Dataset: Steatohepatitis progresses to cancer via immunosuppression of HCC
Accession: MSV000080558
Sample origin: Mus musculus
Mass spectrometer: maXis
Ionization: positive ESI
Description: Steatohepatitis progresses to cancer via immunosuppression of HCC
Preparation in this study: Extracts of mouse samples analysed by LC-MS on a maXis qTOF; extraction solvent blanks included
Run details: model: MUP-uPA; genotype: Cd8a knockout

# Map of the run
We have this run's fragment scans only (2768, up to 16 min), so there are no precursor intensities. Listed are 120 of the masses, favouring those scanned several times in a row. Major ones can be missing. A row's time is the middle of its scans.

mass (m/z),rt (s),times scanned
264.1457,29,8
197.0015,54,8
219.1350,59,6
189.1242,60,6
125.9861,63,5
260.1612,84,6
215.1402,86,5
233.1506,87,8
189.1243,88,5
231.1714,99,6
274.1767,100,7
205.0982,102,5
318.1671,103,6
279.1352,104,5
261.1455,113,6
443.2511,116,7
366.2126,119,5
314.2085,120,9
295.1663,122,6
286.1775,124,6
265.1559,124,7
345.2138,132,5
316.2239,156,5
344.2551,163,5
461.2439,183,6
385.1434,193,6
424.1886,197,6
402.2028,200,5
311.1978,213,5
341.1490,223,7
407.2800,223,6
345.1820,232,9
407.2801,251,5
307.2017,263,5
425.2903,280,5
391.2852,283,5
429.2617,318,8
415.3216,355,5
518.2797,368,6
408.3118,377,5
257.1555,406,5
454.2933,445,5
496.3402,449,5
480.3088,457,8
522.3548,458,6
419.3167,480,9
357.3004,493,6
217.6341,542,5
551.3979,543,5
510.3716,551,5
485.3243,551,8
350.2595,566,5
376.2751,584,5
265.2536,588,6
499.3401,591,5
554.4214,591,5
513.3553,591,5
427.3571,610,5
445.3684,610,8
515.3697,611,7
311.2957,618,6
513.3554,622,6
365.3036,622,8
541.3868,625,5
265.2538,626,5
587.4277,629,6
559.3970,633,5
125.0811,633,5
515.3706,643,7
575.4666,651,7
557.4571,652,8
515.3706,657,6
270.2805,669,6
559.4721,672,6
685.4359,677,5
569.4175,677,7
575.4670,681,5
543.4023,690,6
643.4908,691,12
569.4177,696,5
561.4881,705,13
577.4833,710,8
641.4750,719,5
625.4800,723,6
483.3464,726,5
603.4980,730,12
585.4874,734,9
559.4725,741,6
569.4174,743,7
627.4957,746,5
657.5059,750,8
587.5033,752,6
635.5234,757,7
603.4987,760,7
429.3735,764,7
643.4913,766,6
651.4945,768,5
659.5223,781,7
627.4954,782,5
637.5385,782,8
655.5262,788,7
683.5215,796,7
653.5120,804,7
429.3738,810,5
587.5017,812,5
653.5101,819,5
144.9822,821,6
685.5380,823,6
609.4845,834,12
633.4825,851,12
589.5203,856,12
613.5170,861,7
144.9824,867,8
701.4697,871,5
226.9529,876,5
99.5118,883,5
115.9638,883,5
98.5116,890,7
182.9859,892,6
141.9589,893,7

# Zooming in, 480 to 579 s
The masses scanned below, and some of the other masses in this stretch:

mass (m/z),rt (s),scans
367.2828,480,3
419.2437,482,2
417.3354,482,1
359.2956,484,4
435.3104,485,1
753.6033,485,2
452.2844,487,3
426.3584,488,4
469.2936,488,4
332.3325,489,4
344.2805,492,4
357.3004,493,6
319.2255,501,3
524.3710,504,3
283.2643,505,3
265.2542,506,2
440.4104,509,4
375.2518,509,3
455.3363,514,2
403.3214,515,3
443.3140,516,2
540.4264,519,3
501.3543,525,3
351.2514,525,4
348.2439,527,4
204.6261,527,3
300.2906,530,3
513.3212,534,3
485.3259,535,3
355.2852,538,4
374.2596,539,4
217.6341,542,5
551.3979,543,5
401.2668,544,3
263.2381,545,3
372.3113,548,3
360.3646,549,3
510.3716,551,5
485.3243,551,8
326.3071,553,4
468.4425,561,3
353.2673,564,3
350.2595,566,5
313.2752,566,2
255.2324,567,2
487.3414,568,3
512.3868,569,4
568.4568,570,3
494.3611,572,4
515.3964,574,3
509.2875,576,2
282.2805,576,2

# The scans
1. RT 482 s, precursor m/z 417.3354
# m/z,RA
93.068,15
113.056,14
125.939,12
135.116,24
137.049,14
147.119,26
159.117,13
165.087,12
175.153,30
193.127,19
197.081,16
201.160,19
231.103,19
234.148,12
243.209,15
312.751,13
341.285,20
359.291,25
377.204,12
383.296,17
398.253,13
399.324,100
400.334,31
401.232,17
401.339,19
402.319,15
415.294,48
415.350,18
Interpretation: Tentative composition C27H45O3+. Much of the strong signal is not assigned to this ion.

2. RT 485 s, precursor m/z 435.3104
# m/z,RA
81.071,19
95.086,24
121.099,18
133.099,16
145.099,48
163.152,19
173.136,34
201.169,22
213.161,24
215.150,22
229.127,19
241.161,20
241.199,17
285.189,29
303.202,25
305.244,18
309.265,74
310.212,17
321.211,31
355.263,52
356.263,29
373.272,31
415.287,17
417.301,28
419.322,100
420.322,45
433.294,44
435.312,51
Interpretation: Neutral losses: H2O to 417.301. Fragments with one fitting formula: 95.086 C7H11+, 81.071 C6H9+.

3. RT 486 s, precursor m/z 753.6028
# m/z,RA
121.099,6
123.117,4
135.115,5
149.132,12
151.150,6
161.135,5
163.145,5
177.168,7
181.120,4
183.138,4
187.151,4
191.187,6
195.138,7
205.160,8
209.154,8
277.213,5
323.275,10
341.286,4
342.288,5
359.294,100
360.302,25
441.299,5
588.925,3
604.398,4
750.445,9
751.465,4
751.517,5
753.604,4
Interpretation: Ion formula C48H81O6+; adduct and structure open. Confidence 1.00. Likely class: Steroids and steroid derivatives.
Peaks: 149.132 C11H17+; 151.150 C11H19+; 195.138 C12H19O2+; 205.160 C14H21O+; 209.154 C13H21O2+; 323.275 C24H35+; 341.286 C24H37O+; 359.294 C24H39O2+; 441.299 C28H41O4+; 753.604 C48H81O6+ precursor

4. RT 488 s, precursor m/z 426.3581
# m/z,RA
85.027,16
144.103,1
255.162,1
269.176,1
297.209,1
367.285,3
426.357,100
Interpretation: Ion formula C25H48NO4+; adduct and structure open. Confidence 1.00. Likely class: Fatty Acyls.
Peaks: 85.027 C4H5O2+; 144.103 C7H14NO2+; 269.176 C15H25O4+ loss of C10H23N; 367.285 C22H39O4+ loss of C3H9N; 426.357 C25H48NO4+ precursor

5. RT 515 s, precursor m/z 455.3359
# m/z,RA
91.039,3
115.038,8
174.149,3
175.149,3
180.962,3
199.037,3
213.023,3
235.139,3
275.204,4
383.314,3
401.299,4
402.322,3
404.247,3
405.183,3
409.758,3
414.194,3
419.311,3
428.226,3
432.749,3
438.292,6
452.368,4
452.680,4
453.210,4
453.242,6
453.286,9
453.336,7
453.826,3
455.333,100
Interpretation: Fragments with one fitting formula: 91.039 C3H7O3+.

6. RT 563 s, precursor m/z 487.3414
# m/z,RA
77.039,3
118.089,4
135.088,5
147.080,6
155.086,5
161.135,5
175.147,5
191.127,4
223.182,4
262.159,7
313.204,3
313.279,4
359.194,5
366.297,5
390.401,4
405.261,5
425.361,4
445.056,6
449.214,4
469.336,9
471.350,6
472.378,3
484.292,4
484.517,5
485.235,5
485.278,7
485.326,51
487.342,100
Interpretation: Fragments with one fitting formula: 155.086 C12H11+, 77.039 C6H5+. Ranked ion formulas (unconfirmed): C30H47O5+ 0.24.

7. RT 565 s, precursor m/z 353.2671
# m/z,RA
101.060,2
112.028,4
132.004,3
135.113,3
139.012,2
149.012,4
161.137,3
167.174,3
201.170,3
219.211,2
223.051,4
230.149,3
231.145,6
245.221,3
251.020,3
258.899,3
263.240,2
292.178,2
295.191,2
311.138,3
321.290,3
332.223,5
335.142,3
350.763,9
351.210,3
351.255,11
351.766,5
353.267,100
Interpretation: Ion formula C21H37O4+; adduct and structure open. This scan alone may not settle the call.

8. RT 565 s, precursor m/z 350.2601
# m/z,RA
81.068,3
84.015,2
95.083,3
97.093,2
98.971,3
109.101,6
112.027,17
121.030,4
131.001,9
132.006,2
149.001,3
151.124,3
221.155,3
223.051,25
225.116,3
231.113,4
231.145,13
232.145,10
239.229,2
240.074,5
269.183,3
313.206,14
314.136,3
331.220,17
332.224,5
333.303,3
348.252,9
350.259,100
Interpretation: Fragments with one fitting formula: 151.124 C9H15N2+, 109.101 C8H13+.

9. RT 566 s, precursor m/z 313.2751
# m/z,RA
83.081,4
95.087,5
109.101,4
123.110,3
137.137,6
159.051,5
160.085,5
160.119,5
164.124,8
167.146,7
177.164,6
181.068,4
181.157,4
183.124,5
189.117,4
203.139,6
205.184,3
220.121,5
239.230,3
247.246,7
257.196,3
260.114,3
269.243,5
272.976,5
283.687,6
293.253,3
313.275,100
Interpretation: Tentative composition C19H37O3+. This scan alone may not settle the call.

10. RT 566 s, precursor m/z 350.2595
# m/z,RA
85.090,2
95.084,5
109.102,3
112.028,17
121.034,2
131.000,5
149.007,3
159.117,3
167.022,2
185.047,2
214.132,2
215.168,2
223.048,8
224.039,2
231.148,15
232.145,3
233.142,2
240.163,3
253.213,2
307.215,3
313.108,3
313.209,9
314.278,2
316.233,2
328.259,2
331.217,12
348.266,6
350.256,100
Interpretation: Fragments with one fitting formula: 159.117 C12H15+, 109.102 C8H13+.

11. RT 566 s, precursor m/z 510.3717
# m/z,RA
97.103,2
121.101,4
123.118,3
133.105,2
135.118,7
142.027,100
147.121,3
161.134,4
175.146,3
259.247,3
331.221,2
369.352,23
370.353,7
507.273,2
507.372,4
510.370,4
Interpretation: [M+H]+ of C29H52NO4P; probably CC(C)CCCC(C)C1CCC2C3CC=C4CC(OP(=O)(O)OCCN)CCC4(C)C3CCC12C or a near isomer. Confidence 0.75. Likely class: Steroids and steroid derivatives.
Possible structures for C29H52NO4P [M+H]+ (probability): 0.35 CC(C)CCCC(C)C1CCC2C3CC=C4CC(OP(=O)(O)OCCN)CCC4(C)C3CCC12C; 0.65 other
Peaks: 135.118 C10H15+; 142.027 C2H9NO4P+; 369.352 C27H45+ loss of C2H8NO4P; 510.370 C29H53NO4P+ precursor

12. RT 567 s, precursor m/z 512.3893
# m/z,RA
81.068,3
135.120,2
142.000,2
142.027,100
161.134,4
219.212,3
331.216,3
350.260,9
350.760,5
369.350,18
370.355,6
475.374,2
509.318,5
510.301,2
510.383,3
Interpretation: Likely formula C29H54NO4P ([M+H]+, ion C29H55NO4P+). Confidence 0.77. Likely class: Steroids and steroid derivatives.
Possible structures for C29H54NO4P [M+H]+ (probability): 0.16 CC(C)CCCC(C)C1CCC2C3CCC4CC(OP(=O)(O)OCCN)CCC4(C)C3CCC12C (in silico); 0.84 other
Peaks: 142.027 C2H9NO4P+; 369.350 C27H45+

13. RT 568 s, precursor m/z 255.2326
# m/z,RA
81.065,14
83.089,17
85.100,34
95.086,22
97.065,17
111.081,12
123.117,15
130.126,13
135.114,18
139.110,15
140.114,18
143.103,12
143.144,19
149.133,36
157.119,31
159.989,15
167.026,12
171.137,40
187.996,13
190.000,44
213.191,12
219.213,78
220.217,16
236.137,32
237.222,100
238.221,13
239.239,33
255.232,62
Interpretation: Ion formula C16H31O2+; adduct and structure open.

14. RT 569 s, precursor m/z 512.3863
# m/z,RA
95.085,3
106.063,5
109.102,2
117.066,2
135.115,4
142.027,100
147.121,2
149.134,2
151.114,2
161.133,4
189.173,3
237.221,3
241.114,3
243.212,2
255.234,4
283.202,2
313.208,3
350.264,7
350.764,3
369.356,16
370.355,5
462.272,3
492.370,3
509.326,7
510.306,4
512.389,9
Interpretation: Likely formula C29H54NO4P ([M+H]+, ion C29H55NO4P+). Confidence 0.77. Likely class: Steroids and steroid derivatives.
Possible structures for C29H54NO4P [M+H]+ (probability): 0.16 CC(C)CCCC(C)C1CCC2C3CCC4CC(OP(=O)(O)OCCN)CCC4(C)C3CCC12C (in silico); 0.84 other
Peaks: 142.027 C2H9NO4P+; 512.389 C29H55NO4P+ precursor

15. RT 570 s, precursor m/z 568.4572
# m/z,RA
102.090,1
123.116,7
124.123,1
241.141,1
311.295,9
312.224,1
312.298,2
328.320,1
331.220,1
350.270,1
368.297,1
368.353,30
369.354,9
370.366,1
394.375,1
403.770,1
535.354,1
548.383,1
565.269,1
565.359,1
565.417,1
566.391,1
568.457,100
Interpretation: Tentative composition C33H62NO6+. This scan alone may not settle the call. Confidence 0.71.
Peaks: 123.116 C9H15+; 311.295 C20H39O2+; 328.320 C20H42NO2+; 350.270 C21H36NO3+; 368.353 C23H46NO2+; 568.457 C33H62NO6+ precursor

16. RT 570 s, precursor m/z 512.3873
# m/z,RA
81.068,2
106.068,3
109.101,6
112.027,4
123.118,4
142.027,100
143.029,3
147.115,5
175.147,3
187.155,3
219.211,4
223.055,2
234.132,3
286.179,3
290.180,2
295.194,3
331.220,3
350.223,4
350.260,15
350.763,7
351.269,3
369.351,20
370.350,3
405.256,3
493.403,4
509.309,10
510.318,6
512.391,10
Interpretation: Likely formula C29H54NO4P ([M+H]+, ion C29H55NO4P+). Confidence 0.76. Likely class: Steroids and steroid derivatives. This scan alone may not settle the call.
Possible structures for C29H54NO4P [M+H]+ (probability): 0.12 CC(C)CCCC(C)C1CCC2C3CCC4CC(OP(=O)(O)OCCN)CCC4(C)C3CCC12C (in silico); 0.88 other
Peaks: 109.101 C8H13+; 142.027 C2H9NO4P+; 369.351 C27H45+; 512.391 C29H55NO4P+ precursor

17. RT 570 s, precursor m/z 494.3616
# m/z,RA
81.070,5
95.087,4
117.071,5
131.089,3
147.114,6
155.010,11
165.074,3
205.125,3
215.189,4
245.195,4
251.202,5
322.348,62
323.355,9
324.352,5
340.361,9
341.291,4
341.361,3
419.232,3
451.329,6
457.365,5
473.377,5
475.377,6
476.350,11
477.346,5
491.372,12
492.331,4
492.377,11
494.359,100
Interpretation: Likely the lipid LPE O-20:1 (C25H52NO6P, [M+H]+). Confidence 0.75.
Peaks: 81.070 C6H9+; 95.087 C7H11+; 117.071 C9H9+; 155.010 C3H8O5P+; 205.125 C13H17O2+; 251.202 C16H27O2+; 322.348 C22H44N+ loss of C3H9O6P; 340.361 C22H46NO+ loss of C3H7O5P; 476.350 C25H51NO5P+ loss of H2O; 494.359 C25H53NO6P+ precursor

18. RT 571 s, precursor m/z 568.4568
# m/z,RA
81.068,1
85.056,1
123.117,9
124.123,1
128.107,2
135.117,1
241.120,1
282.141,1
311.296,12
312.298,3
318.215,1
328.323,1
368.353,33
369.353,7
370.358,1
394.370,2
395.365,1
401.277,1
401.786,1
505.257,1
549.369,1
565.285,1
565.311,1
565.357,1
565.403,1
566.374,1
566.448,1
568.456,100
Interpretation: Likely formula C33H61NO6 ([M+H]+, ion C33H62NO6+). Confidence 0.82.
Possible structures for C33H61NO6 [M+H]+ (probability): 0.21 CCCCCCCCCCCCCCCCCC(=O)OCCN1C(C)(C)CC(OC(=O)CCC(=O)O)CC1(C)C (in silico); 0.79 other
Peaks: 123.117 C9H15+; 128.107 C7H14NO+; 311.296 C20H39O2+; 368.353 C23H46NO2+; 394.370 C25H48NO2+ loss of C8H14O4; 568.456 C33H62NO6+ precursor

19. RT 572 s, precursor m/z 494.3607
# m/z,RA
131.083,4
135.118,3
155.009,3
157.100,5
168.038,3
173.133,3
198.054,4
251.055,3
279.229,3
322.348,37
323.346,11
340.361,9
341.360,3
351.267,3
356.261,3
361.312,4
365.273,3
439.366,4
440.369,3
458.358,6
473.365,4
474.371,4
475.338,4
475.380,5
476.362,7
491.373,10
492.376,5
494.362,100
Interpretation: Tentative composition C25H53NO6P+.

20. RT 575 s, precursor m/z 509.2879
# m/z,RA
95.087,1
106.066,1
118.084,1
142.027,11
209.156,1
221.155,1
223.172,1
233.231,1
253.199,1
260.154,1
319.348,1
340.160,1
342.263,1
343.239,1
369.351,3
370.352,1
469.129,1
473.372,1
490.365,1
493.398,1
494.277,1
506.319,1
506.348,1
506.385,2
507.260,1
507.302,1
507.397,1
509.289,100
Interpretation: Tentative composition C29H42NaO6+. This scan alone may not settle the call.

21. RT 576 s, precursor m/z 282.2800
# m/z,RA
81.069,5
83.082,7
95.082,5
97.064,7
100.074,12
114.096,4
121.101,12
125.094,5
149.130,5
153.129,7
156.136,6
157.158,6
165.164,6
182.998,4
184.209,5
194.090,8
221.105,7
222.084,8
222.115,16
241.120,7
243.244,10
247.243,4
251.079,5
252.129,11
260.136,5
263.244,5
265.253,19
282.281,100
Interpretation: Ion formula C18H36NO+; adduct and structure open.

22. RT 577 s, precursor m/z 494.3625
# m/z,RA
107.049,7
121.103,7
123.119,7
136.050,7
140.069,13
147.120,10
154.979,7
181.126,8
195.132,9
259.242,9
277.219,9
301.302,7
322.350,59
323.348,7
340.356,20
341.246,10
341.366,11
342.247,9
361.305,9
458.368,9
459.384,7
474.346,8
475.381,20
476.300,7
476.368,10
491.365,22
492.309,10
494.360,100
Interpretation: Ion formula C25H53NO6P+; adduct and structure open. This scan alone may not settle the call.

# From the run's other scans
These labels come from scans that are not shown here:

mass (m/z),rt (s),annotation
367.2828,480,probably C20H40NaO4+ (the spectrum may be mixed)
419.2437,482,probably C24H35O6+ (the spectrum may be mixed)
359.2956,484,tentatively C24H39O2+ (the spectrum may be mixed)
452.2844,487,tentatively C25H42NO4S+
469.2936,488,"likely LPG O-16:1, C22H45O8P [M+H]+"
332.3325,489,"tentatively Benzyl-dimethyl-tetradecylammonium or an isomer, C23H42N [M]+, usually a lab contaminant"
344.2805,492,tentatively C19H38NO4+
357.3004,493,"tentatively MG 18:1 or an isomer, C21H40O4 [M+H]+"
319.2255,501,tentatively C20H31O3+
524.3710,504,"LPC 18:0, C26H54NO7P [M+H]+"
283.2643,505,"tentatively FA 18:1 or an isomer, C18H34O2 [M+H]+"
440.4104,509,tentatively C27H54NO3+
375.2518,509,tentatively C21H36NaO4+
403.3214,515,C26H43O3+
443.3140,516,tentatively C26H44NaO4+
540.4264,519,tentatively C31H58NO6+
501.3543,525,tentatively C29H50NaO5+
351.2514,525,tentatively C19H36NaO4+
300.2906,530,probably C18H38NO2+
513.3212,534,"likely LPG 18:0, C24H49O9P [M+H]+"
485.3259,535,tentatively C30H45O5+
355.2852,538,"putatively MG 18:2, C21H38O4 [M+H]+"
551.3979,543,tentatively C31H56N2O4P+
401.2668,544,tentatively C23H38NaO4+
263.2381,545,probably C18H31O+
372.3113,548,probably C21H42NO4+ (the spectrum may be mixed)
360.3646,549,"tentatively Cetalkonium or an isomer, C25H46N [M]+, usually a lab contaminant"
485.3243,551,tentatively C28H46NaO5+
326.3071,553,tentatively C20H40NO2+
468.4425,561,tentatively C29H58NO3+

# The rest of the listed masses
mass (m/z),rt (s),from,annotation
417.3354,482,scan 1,tentatively C27H45O3+ (the spectrum may be mixed)
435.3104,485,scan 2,unassigned
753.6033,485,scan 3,C48H81O6+
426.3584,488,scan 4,C25H48NO4+
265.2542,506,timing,probably [M+H-H2O]+ of the molecule that gives 283.2643 (tentatively FA 18:1 or an isomer)
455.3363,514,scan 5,unassigned
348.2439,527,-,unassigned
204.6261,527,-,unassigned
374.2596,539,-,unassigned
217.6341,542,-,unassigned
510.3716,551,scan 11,"likely CC(C)CCCC(C)C1CCC2C3CC=C4CC(OP(=O)(O)OCCN)CCC4(C)C3CCC12C or an isomer, C29H52NO4P [M+H]+"
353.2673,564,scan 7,probably C21H37O4+
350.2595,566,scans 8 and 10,unassigned
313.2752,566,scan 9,tentatively C19H37O3+
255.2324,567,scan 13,probably C16H31O2+
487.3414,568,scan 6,unassigned
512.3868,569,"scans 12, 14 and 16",probably C29H54NO4P [M+H]+
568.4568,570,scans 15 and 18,probably C33H61NO6 [M+H]+
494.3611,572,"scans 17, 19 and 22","likely LPE O-20:1, C25H52NO6P [M+H]+"
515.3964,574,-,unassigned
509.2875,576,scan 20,tentatively C29H42NaO6+
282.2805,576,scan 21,probably C18H36NO+

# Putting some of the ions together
- At 505 s, 2 masses probably come from one molecule, tentatively FA 18:1 or an isomer (C18H34O2): 283.2643 [M+H]+ and 265.2542 [M+H-H2O]+.